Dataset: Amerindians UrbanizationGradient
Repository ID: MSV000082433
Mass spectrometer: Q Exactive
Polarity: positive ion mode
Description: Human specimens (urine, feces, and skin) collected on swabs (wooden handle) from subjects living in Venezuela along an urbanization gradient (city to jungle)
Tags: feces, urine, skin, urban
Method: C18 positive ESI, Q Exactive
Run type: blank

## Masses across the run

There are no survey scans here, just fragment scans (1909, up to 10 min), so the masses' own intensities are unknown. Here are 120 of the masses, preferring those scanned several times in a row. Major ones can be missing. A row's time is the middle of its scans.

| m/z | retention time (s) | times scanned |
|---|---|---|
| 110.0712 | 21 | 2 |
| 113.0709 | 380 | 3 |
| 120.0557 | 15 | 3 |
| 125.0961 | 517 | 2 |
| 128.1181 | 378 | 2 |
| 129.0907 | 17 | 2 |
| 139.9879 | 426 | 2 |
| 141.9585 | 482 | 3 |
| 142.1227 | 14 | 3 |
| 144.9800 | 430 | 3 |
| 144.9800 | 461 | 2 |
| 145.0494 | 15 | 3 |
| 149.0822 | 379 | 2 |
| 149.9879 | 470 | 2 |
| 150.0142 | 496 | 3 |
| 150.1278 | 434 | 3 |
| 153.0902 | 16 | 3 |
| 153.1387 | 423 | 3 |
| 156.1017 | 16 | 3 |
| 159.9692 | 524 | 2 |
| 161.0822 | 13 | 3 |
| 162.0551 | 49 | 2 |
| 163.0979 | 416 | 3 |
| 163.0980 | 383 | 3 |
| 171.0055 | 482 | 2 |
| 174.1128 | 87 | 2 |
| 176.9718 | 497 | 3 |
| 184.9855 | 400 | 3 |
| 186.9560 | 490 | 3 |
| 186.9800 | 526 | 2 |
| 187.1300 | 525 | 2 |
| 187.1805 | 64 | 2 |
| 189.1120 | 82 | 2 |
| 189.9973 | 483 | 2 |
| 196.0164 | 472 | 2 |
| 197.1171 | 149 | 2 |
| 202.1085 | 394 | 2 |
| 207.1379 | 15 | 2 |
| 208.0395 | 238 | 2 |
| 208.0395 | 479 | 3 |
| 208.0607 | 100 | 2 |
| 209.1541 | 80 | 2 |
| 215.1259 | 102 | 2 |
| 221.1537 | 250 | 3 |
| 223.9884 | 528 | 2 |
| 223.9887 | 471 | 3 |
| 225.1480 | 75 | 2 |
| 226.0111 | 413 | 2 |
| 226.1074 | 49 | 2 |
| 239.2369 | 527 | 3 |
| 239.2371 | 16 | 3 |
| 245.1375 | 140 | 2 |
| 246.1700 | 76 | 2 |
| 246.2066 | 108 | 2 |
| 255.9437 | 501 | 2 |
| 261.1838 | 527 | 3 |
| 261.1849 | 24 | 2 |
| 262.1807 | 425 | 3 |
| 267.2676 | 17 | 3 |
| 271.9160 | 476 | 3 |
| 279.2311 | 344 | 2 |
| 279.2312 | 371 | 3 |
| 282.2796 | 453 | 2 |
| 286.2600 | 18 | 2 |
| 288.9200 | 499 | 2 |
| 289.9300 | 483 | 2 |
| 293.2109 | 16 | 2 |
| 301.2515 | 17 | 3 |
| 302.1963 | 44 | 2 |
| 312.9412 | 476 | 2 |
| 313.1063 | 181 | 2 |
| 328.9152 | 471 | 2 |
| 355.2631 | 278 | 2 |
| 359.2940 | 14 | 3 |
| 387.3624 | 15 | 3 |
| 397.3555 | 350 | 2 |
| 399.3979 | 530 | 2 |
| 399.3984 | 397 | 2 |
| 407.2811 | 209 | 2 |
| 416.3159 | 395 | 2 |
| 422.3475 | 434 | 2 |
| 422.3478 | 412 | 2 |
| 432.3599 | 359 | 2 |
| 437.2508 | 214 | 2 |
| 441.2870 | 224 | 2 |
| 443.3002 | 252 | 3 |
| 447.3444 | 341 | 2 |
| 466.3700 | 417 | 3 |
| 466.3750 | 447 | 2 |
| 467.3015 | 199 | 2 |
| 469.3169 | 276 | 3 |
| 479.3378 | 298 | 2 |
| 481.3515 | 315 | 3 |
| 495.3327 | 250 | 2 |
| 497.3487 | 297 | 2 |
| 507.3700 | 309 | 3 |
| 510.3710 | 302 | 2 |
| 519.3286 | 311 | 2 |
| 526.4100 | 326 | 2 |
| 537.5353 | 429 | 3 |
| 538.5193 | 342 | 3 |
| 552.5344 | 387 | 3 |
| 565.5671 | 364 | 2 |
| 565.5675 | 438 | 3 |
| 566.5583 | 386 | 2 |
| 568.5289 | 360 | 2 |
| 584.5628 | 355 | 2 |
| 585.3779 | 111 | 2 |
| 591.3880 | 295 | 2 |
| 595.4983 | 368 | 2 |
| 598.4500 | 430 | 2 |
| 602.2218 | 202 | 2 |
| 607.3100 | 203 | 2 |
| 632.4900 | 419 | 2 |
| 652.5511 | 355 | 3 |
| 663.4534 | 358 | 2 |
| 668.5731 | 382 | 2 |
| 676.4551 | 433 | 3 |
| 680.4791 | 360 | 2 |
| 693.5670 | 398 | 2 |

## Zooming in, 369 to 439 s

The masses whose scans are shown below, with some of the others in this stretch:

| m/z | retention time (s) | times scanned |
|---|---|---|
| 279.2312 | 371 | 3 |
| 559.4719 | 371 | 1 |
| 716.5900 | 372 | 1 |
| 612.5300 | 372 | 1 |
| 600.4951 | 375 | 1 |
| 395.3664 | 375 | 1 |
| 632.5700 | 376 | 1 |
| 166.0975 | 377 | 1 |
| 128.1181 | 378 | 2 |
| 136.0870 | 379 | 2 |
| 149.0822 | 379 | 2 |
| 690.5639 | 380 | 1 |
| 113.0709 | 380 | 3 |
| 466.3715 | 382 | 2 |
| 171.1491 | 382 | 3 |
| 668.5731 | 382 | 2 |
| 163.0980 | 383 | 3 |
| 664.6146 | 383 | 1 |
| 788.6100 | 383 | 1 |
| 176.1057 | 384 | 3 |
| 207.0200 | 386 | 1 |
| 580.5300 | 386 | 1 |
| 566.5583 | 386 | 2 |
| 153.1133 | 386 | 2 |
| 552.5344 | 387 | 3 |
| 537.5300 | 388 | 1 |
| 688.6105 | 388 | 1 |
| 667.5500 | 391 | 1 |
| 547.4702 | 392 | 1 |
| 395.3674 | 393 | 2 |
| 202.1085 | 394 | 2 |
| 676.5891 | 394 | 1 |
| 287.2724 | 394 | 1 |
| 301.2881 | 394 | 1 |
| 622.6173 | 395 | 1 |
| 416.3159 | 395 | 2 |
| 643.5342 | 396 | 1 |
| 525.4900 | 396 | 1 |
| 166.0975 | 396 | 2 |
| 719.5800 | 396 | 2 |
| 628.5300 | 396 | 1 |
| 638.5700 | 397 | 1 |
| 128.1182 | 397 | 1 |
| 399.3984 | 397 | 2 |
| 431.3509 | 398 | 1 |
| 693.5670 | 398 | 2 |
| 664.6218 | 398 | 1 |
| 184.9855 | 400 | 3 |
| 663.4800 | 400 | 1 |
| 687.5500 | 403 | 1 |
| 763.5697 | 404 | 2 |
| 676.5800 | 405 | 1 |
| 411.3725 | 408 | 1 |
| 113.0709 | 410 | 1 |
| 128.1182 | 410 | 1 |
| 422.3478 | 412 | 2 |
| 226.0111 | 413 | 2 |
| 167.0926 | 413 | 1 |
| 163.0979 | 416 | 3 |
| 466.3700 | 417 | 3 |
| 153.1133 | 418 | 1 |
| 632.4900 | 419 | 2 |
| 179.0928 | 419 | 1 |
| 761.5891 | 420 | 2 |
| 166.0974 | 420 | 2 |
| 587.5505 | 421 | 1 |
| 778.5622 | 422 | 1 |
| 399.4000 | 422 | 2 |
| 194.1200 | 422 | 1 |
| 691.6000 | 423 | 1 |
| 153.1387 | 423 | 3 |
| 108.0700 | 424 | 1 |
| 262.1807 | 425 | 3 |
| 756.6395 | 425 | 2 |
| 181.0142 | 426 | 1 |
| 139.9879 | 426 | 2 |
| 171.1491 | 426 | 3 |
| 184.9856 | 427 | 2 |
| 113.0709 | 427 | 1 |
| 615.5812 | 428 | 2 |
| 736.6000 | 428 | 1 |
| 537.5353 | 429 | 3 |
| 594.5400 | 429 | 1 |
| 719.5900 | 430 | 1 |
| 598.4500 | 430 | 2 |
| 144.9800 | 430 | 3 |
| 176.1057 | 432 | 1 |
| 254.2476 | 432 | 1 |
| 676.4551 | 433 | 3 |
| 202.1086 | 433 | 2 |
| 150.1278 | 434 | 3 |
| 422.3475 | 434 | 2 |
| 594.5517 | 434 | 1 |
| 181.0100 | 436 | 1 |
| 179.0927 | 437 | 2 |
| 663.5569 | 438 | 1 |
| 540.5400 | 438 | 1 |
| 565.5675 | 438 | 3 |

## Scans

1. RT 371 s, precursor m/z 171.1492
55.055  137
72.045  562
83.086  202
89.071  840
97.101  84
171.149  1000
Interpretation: C9H19N2O+; most likely C9H18N2O as [M+H]+. No structure assigned. Confidence 0.89.
Peak formulas, by exact mass:
m/z 55.055 C4H7+
m/z 72.045 C3H6NO+ (loss of C6H13N)
m/z 83.086 C6H11+ (loss of C3H8N2O)
m/z 89.071 C3H9N2O+ (loss of C6H10)
m/z 97.101 C7H13+ (loss of C2H6N2O)
m/z 171.149 C9H19N2O+ precursor
Possible structures for C9H18N2O [M+H]+ (probability):
3-Cyclohexyl-1,1-dimethylurea, CN(C)C(=O)NC1CCCCC1: 0.28
not listed: 0.72

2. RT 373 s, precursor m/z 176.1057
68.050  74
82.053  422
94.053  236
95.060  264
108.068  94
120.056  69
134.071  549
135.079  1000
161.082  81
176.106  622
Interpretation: Best ion formula, uncertain: C11H14NO+. The call may need more than this one scan.

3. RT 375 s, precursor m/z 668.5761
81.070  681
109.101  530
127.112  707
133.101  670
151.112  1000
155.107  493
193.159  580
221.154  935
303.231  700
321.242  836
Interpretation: Small ions: 133.101 C10H13+, 109.101 C8H13+, 81.070 C6H9+.

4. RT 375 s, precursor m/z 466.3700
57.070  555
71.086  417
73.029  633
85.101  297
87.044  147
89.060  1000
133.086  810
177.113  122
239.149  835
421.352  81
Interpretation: Small ions: 89.060 C4H9O2+, 87.044 C4H7O2+, 85.101 C6H13+, 73.029 C3H5O2+, 71.086 C5H11+, 57.070 C4H9+.

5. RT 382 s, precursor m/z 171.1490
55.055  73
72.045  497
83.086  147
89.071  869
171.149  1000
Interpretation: C9H19N2O+; most likely C9H18N2O as [M+H]+. No structure assigned. Confidence 0.90.
Peak formulas, by exact mass:
m/z 55.055 C4H7+
m/z 72.045 C3H6NO+ (loss of C6H13N)
m/z 83.086 C6H11+ (loss of C3H8N2O)
m/z 89.071 C3H9N2O+ (loss of C6H10)
m/z 171.149 C9H19N2O+ precursor
Possible structures for C9H18N2O [M+H]+ (probability):
3-Cyclohexyl-1,1-dimethylurea, CN(C)C(=O)NC1CCCCC1: 0.28
not listed: 0.72

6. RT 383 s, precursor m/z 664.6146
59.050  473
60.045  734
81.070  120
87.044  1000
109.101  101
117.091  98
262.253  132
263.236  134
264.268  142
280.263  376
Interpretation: Tentative formulas, best first: C42H83NO2P+ 0.23. Small ions: 109.101 C8H13+, 87.044 C4H7O2+, 81.070 C6H9+, 60.045 C2H6NO+, 59.050 C3H7O+.

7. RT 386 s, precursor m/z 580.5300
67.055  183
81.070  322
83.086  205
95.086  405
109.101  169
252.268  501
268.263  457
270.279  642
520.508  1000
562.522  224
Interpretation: Best ion formula, uncertain: C36H70NO4+. Confidence 0.80.
Peak formulas, by exact mass:
m/z 67.055 C5H7+
m/z 81.070 C6H9+
m/z 83.086 C6H11+
m/z 95.086 C7H11+
m/z 109.101 C8H13+
m/z 252.268 C17H34N+
m/z 268.263 C17H34NO+
m/z 270.279 C17H36NO+
m/z 520.508 C34H66NO2+ (loss of C2H4O2)
m/z 562.522 C36H68NO3+ (loss of H2O)

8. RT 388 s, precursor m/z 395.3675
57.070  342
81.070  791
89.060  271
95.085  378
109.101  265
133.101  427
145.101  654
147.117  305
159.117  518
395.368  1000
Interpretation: C29H47+; most likely C29H50O2 as [M+H-2H2O]+. No structure assigned. Confidence 0.84. Class: Steroids and steroid derivatives.
Peak formulas, by exact mass:
m/z 57.070 C4H9+
m/z 81.070 C6H9+
m/z 95.085 C7H11+
m/z 109.101 C8H13+
m/z 133.101 C10H13+
m/z 145.101 C11H13+
m/z 147.117 C11H15+
m/z 159.117 C12H15+
m/z 395.368 C29H47+ precursor

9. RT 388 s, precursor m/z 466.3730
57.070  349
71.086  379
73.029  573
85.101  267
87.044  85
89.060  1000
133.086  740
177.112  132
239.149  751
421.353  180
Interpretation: C24H52NO7+; most likely C24H48O7 as [M+NH4]+. No structure assigned. Confidence 0.83. Class: Carboxylic acids and derivatives. This scan alone may not settle the call.
Peak formulas, by exact mass:
m/z 57.070 C4H9+
m/z 71.086 C5H11+
m/z 73.029 C3H5O2+
m/z 85.101 C6H13+
m/z 87.044 C4H7O2+
m/z 239.149 C10H23O6+
m/z 421.353 C23H49O6+ (loss of CH3NO)
Possible structures for C24H48O7 [M+NH4]+ (probability):
CCCCCCCCCCCCCC(=O)OCCOCCOCCOCCOCCO: 0.06
CCCCCCCCCCCCCOCCOCCOCCOCCOCCOC=O (in silico): 0.05
CCCCCCCCCCCCOCCOCCOCCOCCOCCOC(C)=O: 0.03
not listed: 0.86

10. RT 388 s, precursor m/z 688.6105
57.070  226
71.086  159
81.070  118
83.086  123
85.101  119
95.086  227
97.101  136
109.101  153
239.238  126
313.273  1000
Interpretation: C40H82NO7+; most likely C40H78O7 as [M+NH4]+. No structure assigned. Confidence 0.90. Class: Glycerolipids.
Peak formulas, by exact mass:
m/z 57.070 C4H9+
m/z 71.086 C5H11+
m/z 81.070 C6H9+
m/z 83.086 C6H11+
m/z 85.101 C6H13+
m/z 95.086 C7H11+
m/z 97.101 C7H13+
m/z 109.101 C8H13+
m/z 239.238 C16H31O+
m/z 313.273 C19H37O3+
Possible structures for C40H78O7 [M+NH4]+ (probability):
CCCCCCCCCCCCCCCCCC(=O)OCC(O)COCC(O)COC(=O)CCCCCCCCCCCCCCC (in silico): 0.06
CCCCCCCCCCCCCCCCCC(=O)OCC(COC(=O)CCCCCCCCCCCCCCC)OCC(O)CO: 0.04
CCCCCCCCCCCCCCCCCC(=O)OCC(CO)OC(CO)COC(=O)CCCCCCCCCCCCCCC: 0.04
not listed: 0.86

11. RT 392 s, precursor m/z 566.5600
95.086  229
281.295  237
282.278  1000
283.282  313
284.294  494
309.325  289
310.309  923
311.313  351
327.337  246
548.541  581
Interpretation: Small ions: 95.086 C7H11+.

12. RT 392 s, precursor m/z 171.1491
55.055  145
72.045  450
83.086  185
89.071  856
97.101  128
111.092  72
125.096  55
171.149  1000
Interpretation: C9H19N2O+; most likely C9H18N2O as [M+H]+. No structure assigned. Confidence 0.88.
Peak formulas, by exact mass:
m/z 55.055 C4H7+
m/z 72.045 C3H6NO+ (loss of C6H13N)
m/z 83.086 C6H11+ (loss of C3H8N2O)
m/z 89.071 C3H9N2O+ (loss of C6H10)
m/z 97.101 C7H13+ (loss of C2H6N2O)
m/z 111.092 C6H11N2+ (loss of C3H8O)
m/z 125.096 C8H13O+ (loss of CH6N2)
m/z 171.149 C9H19N2O+ precursor
Possible structures for C9H18N2O [M+H]+ (probability):
3-Cyclohexyl-1,1-dimethylurea, CN(C)C(=O)NC1CCCCC1: 0.27
not listed: 0.73

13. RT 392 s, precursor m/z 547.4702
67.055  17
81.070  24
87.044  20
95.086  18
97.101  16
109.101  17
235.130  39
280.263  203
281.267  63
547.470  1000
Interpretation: Small ions: 109.101 C8H13+, 97.101 C7H13+, 95.086 C7H11+, 87.044 C4H7O2+, 81.070 C6H9+, 67.055 C5H7+.

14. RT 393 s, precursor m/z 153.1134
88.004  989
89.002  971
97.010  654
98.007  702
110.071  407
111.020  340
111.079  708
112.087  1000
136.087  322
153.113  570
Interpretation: Best ion formula, uncertain: C7H13N4+.

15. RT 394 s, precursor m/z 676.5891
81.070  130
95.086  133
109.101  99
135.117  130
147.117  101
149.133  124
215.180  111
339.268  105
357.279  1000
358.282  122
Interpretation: C42H78NO5+; most likely C42H74O5 as [M+NH4]+. No structure assigned. Confidence 0.95. Class: Steroids and steroid derivatives.
Peak formulas, by exact mass:
m/z 81.070 C6H9+
m/z 95.086 C7H11+
m/z 109.101 C8H13+
m/z 135.117 C10H15+
m/z 147.117 C11H15+
m/z 149.133 C11H17+
m/z 215.180 C16H23+
m/z 339.268 C24H35O+
m/z 357.279 C24H37O2+
Possible structures for C42H74O5 [M+NH4]+ (probability):
CCCCCCCCCCCCCCCCCC(=O)OC1CCC2(C)C(C1)CC(O)C1C2CCC2(C)C(C(C)CCC(=O)O)CCC12 (in silico): 0.07
CCCCCCCCCCCCCCCCCC(=O)OC1CCC2(C)C(CCC3C2CC(O)C2(C)C(C(C)CCC(=O)O)CCC32)C1: 0.04
CCCCCCCCCCCCCCCC(=O)OC1CCC2(C)C(CCC3C2CC(O)C2(C)C(C(C)CCC(=O)OCC)CCC32)C1 (in silico): 0.03
not listed: 0.86

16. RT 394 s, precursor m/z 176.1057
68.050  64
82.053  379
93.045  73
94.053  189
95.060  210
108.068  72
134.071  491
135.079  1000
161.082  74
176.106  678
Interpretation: Best ion formula, uncertain: C9H15NNaO+. This ion alone may not settle the call.

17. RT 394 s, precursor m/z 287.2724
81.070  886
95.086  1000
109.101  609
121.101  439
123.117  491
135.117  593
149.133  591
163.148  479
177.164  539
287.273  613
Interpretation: Ion formula C21H35+; adduct and structure open. Confidence 1.00.
Peak formulas, by exact mass:
m/z 81.070 C6H9+
m/z 95.086 C7H11+
m/z 109.101 C8H13+
m/z 123.117 C9H15+
m/z 135.117 C10H15+
m/z 149.133 C11H17+
m/z 163.148 C12H19+
m/z 177.164 C13H21+
m/z 287.273 C21H35+ precursor

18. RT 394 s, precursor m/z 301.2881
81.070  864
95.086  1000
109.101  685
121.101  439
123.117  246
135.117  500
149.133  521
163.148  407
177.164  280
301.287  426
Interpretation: Ion formula C22H37+; adduct and structure open. Confidence 1.00.
Peak formulas, by exact mass:
m/z 81.070 C6H9+
m/z 95.086 C7H11+
m/z 109.101 C8H13+
m/z 123.117 C9H15+
m/z 135.117 C10H15+
m/z 149.133 C11H17+
m/z 163.148 C12H19+
m/z 177.164 C13H21+
m/z 301.287 C22H37+ precursor

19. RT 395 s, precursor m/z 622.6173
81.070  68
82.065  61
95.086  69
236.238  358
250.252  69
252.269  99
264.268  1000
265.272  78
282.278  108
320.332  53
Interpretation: C40H80NO3+; most likely C40H79NO3 as [M+H]+. No structure assigned. Confidence 0.95. Class: Sphingolipids.
Peak formulas, by exact mass:
m/z 81.070 C6H9+
m/z 82.065 C5H8N+
m/z 95.086 C7H11+
m/z 236.238 C16H30N+
m/z 250.252 C17H32N+
m/z 252.269 C17H34N+
m/z 264.268 C18H34N+
m/z 282.278 C18H36NO+
m/z 320.332 C22H42N+

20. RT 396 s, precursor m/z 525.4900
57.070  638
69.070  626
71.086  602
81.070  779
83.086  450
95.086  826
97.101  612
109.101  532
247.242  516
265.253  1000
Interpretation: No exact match. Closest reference: MG 24:1 ([M+H]+ 441.3938), shifted by +84.0939 (+C6H12). Ion C33H65O4+, neutral C33H64O4. Treat the relationship as a lead only.
Peak formulas, by exact mass:
m/z 57.070 C4H9+
m/z 69.070 C5H9+
m/z 71.086 C5H11+
m/z 81.070 C6H9+
m/z 83.086 C6H11+
m/z 95.086 C7H11+
m/z 97.101 C7H13+
m/z 109.101 C8H13+
m/z 247.242 C18H31+

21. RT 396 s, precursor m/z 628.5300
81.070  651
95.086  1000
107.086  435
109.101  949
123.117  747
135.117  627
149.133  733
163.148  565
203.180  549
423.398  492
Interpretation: C40H70NO4+; most likely C40H66O4 as [M+NH4]+. No structure assigned. Confidence 0.93. Class: Prenol lipids.
Peak formulas, by exact mass:
m/z 81.070 C6H9+
m/z 95.086 C7H11+
m/z 107.086 C8H11+
m/z 109.101 C8H13+
m/z 123.117 C9H15+
m/z 135.117 C10H15+
m/z 149.133 C11H17+
m/z 163.148 C12H19+
m/z 203.180 C15H23+
m/z 423.398 C31H51+

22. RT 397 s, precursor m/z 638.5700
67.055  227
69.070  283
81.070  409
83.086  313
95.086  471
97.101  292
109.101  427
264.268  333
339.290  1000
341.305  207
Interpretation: Ion formula C39H76NO5+; adduct and structure open. Confidence 1.00. Class: Glycerolipids.
Peak formulas, by exact mass:
m/z 67.055 C5H7+
m/z 69.070 C5H9+
m/z 81.070 C6H9+
m/z 83.086 C6H11+
m/z 95.086 C7H11+
m/z 97.101 C7H13+
m/z 109.101 C8H13+
m/z 264.268 C18H34N+
m/z 339.290 C21H39O3+
m/z 341.305 C21H41O3+

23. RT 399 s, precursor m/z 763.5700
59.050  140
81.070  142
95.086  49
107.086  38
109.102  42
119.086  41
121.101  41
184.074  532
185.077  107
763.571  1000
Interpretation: Best ion formula, uncertain: C44H80N2O6P+. This scan alone may not settle the call. Confidence 0.67.
Peak formulas, by exact mass:
m/z 59.050 C3H7O+
m/z 81.070 C6H9+
m/z 95.086 C7H11+
m/z 107.086 C8H11+
m/z 109.102 C8H13+
m/z 119.086 C9H11+
m/z 184.074 C5H15NO4P+
m/z 763.571 C44H80N2O6P+ precursor

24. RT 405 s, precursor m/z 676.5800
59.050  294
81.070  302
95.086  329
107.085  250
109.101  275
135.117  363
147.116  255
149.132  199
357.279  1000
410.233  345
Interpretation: Small ions: 149.132 C11H17+, 147.116 C11H15+, 135.117 C10H15+, 109.101 C8H13+, 107.085 C8H11+, 95.086 C7H11+, 81.070 C6H9+, 59.050 C3H7O+.

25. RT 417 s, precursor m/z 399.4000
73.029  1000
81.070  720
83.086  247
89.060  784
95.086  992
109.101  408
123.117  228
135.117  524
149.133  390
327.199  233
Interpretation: Best ion formula, uncertain: C29H51+. This scan alone may not settle the call. Confidence 0.86.
Peak formulas, by exact mass:
m/z 81.070 C6H9+
m/z 83.086 C6H11+
m/z 95.086 C7H11+
m/z 109.101 C8H13+
m/z 123.117 C9H15+
m/z 135.117 C10H15+
m/z 149.133 C11H17+

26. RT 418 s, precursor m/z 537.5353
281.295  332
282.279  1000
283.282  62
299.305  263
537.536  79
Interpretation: Tentatively N-[2-(hexadecanoylamino)ethyl]hexadecanamide, CCCCCCCCCCCCCCCC(=O)NCCNC(=O)CCCCCCCCCCCCCCC or a related isomer (C34H68N2O2, [M+H]+). Confidence 0.68. Class: Fatty Acyls.
Peak formulas, by exact mass:
m/z 281.295 C18H37N2+
m/z 282.279 C18H36NO+
m/z 299.305 C18H39N2O+
m/z 537.536 C34H69N2O2+ precursor

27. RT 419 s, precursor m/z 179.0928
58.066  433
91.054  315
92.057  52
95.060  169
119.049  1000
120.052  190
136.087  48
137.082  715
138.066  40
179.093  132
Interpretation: Ion formula C8H11N4O+; adduct and structure open. Confidence 0.99.
Peak formulas, by exact mass:
m/z 58.066 C3H8N+
m/z 95.060 C5H7N2+ (loss of C3H4N2O)
m/z 136.087 C7H10N3+ (loss of HNCO)
m/z 137.082 C6H9N4+ (loss of C2H2O)
m/z 138.066 C6H8N3O+ (loss of C2H3N)
m/z 179.093 C8H11N4O+ precursor

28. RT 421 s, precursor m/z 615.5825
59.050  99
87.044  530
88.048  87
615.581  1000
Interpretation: Best ion formula, uncertain: C38H76N2NaO2+. This ion alone may not settle the call. Confidence 0.52.
Peak formulas, by exact mass:
m/z 59.050 C3H7O+
m/z 87.044 C4H7O2+
m/z 615.581 C38H76N2NaO2+ precursor

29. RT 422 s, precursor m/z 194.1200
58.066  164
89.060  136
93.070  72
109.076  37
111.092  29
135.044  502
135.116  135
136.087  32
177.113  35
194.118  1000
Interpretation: C11H16NO2+; most likely C11H15NO2 as [M+H]+. No structure assigned. Confidence 0.82.
Peak formulas, by exact mass:
m/z 58.066 C3H8N+
m/z 93.070 C7H9+
m/z 135.044 C8H7O2+ (loss of C3H9N)
m/z 135.116 C10H15+ (loss of CHNO2)
m/z 194.118 C11H16NO2+ precursor

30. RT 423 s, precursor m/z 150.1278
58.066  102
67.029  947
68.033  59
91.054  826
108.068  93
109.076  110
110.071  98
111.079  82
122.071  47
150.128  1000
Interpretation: Ion formula C10H16N+; adduct and structure open.

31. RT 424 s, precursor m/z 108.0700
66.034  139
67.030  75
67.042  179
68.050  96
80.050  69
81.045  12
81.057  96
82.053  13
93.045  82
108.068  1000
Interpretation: Small ions: 93.045 C5H5N2+, 81.045 C4H5N2+, 80.050 C5H6N+, 68.050 C4H6N+, 67.030 C3H3N2+, 66.034 C4H4N+.

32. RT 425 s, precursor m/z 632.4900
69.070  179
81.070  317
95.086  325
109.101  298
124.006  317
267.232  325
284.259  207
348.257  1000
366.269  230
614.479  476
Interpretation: C35H70NO6S+; most likely C35H69NO6S as [M+H]+. No structure assigned. Confidence 0.86. Class: Fatty Acyls.
Peak formulas, by exact mass:
m/z 69.070 C5H9+
m/z 81.070 C6H9+
m/z 95.086 C7H11+
m/z 109.101 C8H13+
m/z 124.006 C2H6NO3S+
m/z 267.232 C17H31O2+
m/z 284.259 C17H34NO2+
m/z 348.257 C18H38NO3S+
m/z 366.269 C18H40NO4S+
m/z 614.479 C35H68NO5S+ (loss of H2O)
Possible structures for C35H69NO6S [M+H]+ (probability):
CC(C)CCCCCCCCCCCCC(O)C(CS(=O)(=O)O)NC(=O)CC(=O)CCCCCCCCCCCC(C)C (in silico): 0.09
CCCCCCCC=CCCCCCCC(O)C(=O)NC(CS(=O)(=O)O)C(O)CCCCCCCCCCCCCCC (in silico): 0.03
not listed: 0.88

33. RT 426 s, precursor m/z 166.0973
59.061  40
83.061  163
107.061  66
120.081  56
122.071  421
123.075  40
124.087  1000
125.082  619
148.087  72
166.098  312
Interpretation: C8H12N3O+; most likely C8H11N3O as [M+H]+. No structure assigned. Confidence 0.88.
Peak formulas, by exact mass:
m/z 59.061 C2H7N2+
m/z 83.061 C4H7N2+ (loss of C4H5NO)
m/z 107.061 C6H7N2+ (loss of C2H5NO)
m/z 122.071 C6H8N3+ (loss of C2H4O)
m/z 124.087 C6H10N3+ (loss of C2H2O)
m/z 148.087 C8H10N3+ (loss of H2O)
m/z 166.098 C8H12N3O+ precursor
Possible structures for C8H11N3O [M+H]+ (probability):
N-[(2-methylpyrimidin-4-yl)methyl]acetamide, CC(=O)NCc1ccnc(C)n1: 0.05
CC(=O)Cc1cnc(C)nc1N (in silico): 0.05
Cc1ncc(CCC=O)c(N)n1 (in silico): 0.03
not listed: 0.87

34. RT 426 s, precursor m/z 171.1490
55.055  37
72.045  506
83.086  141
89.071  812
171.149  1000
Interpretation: C9H19N2O+; most likely C9H18N2O as [M+H]+. No structure assigned. Confidence 0.90.
Peak formulas, by exact mass:
m/z 55.055 C4H7+
m/z 72.045 C3H6NO+ (loss of C6H13N)
m/z 83.086 C6H11+ (loss of C3H8N2O)
m/z 89.071 C3H9N2O+ (loss of C6H10)
m/z 171.149 C9H19N2O+ precursor
Possible structures for C9H18N2O [M+H]+ (probability):
3-Cyclohexyl-1,1-dimethylurea, CN(C)C(=O)NC1CCCCC1: 0.28
not listed: 0.72

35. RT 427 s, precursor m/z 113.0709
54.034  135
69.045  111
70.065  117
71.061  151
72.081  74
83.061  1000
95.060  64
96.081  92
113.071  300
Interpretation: C5H9N2O+; most likely C5H8N2O as [M+H]+. No structure assigned. Confidence 0.77.
Peak formulas, by exact mass:
m/z 54.034 C3H4N+ (loss of C2H5NO)
m/z 69.045 C3H5N2+ (loss of C2H4O)
m/z 70.065 C4H8N+ (loss of HNCO)
m/z 71.061 C3H7N2+ (loss of C2H2O)
m/z 83.061 C4H7N2+ (loss of CH2O)
m/z 95.060 C5H7N2+ (loss of H2O)
m/z 113.071 C5H9N2O+ precursor

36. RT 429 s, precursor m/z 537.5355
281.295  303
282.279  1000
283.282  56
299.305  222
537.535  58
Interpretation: Tentatively N-[2-(hexadecanoylamino)ethyl]hexadecanamide, CCCCCCCCCCCCCCCC(=O)NCCNC(=O)CCCCCCCCCCCCCCC or a related isomer (C34H68N2O2, [M+H]+). Confidence 0.68. Class: Fatty Acyls.
Peak formulas, by exact mass:
m/z 281.295 C18H37N2+
m/z 282.279 C18H36NO+
m/z 299.305 C18H39N2O+
m/z 537.535 C34H69N2O2+ precursor

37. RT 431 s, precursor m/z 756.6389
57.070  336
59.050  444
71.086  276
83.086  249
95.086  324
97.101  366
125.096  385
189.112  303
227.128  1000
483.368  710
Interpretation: Best ion formula, uncertain: C44H86NO8+.
Peak formulas, by exact mass:
m/z 57.070 C4H9+
m/z 59.050 C3H7O+
m/z 71.086 C5H11+
m/z 83.086 C6H11+
m/z 95.086 C7H11+
m/z 97.101 C7H13+
m/z 125.096 C8H13O+
m/z 189.112 C9H17O4+
m/z 227.128 C12H19O4+
m/z 483.368 C28H51O6+

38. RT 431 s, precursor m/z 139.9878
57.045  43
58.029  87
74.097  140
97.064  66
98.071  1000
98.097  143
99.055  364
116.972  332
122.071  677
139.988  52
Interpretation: Likely inorganic or metal-containing ion. This scan alone may not settle the call. Confidence 0.78.

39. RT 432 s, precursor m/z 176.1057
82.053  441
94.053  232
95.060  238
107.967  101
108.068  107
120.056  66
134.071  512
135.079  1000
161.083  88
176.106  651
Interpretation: No confident match or formula.

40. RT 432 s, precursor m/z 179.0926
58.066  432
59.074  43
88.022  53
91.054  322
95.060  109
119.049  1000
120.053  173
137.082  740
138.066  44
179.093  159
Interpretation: Ion formula C8H11N4O+; adduct and structure open. Confidence 0.99.
Peak formulas, by exact mass:
m/z 58.066 C3H8N+
m/z 95.060 C5H7N2+ (loss of C3H4N2O)
m/z 137.082 C6H9N4+ (loss of C2H2O)
m/z 138.066 C6H8N3O+ (loss of C2H3N)
m/z 179.093 C8H11N4O+ precursor

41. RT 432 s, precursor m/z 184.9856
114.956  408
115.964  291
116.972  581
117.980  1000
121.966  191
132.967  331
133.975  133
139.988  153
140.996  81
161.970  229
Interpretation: Likely inorganic or metal-containing ion. Confidence 0.80.

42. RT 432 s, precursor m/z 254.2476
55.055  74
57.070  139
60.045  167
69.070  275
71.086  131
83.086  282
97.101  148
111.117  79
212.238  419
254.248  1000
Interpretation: C16H32NO+; most likely C16H31NO as [M+H]+. No structure assigned. Confidence 0.79.
Peak formulas, by exact mass:
m/z 55.055 C4H7+
m/z 57.070 C4H9+
m/z 60.045 C2H6NO+
m/z 69.070 C5H9+
m/z 71.086 C5H11+
m/z 83.086 C6H11+
m/z 97.101 C7H13+
m/z 111.117 C8H15+
m/z 212.238 C14H30N+ (loss of C2H2O)
m/z 254.248 C16H32NO+ precursor

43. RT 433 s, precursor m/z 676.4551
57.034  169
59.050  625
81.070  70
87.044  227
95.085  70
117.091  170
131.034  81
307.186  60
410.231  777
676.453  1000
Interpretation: Small ions: 95.085 C7H11+, 87.044 C4H7O2+, 81.070 C6H9+, 59.050 C3H7O+, 57.034 C3H5O+.

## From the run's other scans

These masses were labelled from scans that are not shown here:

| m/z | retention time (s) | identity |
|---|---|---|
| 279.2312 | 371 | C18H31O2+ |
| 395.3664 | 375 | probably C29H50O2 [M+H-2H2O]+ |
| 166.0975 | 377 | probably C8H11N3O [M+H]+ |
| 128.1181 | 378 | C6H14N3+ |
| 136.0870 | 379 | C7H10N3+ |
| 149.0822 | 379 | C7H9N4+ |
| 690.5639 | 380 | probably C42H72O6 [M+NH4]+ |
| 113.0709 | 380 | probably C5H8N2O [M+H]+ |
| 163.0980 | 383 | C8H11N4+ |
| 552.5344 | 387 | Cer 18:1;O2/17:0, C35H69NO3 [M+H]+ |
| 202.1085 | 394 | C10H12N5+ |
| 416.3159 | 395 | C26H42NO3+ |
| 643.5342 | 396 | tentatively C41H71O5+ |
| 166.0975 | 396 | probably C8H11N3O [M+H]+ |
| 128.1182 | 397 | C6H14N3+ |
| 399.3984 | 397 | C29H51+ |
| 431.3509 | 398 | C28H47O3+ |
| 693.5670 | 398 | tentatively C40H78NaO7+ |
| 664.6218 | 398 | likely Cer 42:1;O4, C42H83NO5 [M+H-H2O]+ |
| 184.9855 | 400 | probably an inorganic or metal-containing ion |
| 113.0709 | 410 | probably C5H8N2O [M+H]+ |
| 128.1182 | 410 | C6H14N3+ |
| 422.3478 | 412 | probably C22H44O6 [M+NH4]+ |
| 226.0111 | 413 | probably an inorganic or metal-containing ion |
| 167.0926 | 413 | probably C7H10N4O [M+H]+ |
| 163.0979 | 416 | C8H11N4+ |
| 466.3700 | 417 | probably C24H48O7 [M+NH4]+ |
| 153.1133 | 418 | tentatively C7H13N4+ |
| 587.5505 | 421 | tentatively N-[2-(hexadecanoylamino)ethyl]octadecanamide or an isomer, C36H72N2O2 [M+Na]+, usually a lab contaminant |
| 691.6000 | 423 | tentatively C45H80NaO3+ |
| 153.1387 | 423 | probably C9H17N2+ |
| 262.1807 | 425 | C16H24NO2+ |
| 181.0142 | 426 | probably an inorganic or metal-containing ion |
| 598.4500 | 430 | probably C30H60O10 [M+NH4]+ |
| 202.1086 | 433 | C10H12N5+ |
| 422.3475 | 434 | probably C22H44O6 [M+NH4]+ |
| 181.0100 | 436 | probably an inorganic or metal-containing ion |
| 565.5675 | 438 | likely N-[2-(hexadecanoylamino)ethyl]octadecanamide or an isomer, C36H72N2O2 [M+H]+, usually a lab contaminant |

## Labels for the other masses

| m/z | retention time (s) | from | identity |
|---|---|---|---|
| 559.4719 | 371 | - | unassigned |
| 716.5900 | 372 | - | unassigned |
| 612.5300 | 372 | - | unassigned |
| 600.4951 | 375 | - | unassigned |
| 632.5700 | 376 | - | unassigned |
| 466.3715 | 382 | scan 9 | probably C24H48O7 [M+NH4]+ |
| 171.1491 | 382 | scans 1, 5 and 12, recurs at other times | probably C9H18N2O [M+H]+ (perhaps background, or a peak's tail) |
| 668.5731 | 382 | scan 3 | unassigned |
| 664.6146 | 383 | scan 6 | unassigned |
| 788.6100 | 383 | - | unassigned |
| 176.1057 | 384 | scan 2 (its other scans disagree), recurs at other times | tentatively C11H14NO+ (perhaps background, or a peak's tail) |
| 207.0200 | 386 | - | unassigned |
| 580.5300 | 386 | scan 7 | tentatively C36H70NO4+ |
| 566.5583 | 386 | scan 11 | unassigned |
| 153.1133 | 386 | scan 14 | tentatively C7H13N4+ |
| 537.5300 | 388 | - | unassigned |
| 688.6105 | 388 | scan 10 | probably C40H78O7 [M+NH4]+ |
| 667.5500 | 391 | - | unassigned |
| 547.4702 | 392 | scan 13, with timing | probably [M+Na]+ of the molecule that gives 525.4900 (C33H64O4) |
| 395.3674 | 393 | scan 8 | probably C29H50O2 [M+H-2H2O]+ |
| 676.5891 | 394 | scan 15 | probably C42H74O5 [M+NH4]+ |
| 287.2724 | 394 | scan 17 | C21H35+ |
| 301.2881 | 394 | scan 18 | C22H37+ |
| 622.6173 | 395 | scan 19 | probably C40H79NO3 [M+H]+ |
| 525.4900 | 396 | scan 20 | probably C33H64O4 [M+H]+ |
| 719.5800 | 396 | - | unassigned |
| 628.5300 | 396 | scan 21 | probably C40H66O4 [M+NH4]+ |
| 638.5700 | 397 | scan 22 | C39H76NO5+ |
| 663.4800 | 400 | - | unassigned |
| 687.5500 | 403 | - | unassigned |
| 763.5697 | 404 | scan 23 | tentatively C44H80N2O6P+ |
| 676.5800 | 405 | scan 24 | unassigned |
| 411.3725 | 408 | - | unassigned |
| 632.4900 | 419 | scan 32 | probably C35H69NO6S [M+H]+ |
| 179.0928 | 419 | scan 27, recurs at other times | C8H11N4O+ (perhaps background, or a peak's tail) |
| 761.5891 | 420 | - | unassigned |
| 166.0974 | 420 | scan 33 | probably C8H11N3O [M+H]+ |
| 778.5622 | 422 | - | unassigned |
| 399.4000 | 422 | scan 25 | tentatively C29H51+ |
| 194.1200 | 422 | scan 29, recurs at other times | probably C11H15NO2 [M+H]+ (perhaps background, or a peak's tail) |
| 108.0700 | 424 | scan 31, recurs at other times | unassigned (perhaps background, or a peak's tail) |
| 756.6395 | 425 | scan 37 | tentatively C44H86NO8+ |
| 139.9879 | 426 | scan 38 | probably an inorganic or metal-containing ion |
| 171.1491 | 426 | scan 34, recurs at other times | probably C9H18N2O [M+H]+ (perhaps background, or a peak's tail) |
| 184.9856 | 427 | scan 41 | probably an inorganic or metal-containing ion |
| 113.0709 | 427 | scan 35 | probably C5H8N2O [M+H]+ |
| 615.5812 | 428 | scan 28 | tentatively C38H76N2NaO2+ |
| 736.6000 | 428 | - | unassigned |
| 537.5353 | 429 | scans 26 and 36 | tentatively N-[2-(hexadecanoylamino)ethyl]hexadecanamide or an isomer, C34H68N2O2 [M+H]+, usually a lab contaminant |
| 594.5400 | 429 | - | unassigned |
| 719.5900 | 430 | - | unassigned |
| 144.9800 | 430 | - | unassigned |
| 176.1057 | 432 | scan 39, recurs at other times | unassigned (perhaps background, or a peak's tail) |
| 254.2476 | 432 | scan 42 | probably C16H31NO [M+H]+ |
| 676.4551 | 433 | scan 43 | unassigned |
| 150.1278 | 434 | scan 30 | probably C10H16N+ |
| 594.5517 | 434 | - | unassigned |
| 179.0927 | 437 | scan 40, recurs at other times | C8H11N4O+ (perhaps background, or a peak's tail) |
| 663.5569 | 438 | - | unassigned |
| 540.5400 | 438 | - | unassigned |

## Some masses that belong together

- At 396 s, 2 masses probably come from one molecule, C33H64O4: 525.4900 [M+H]+ and 547.4702 [M+Na]+.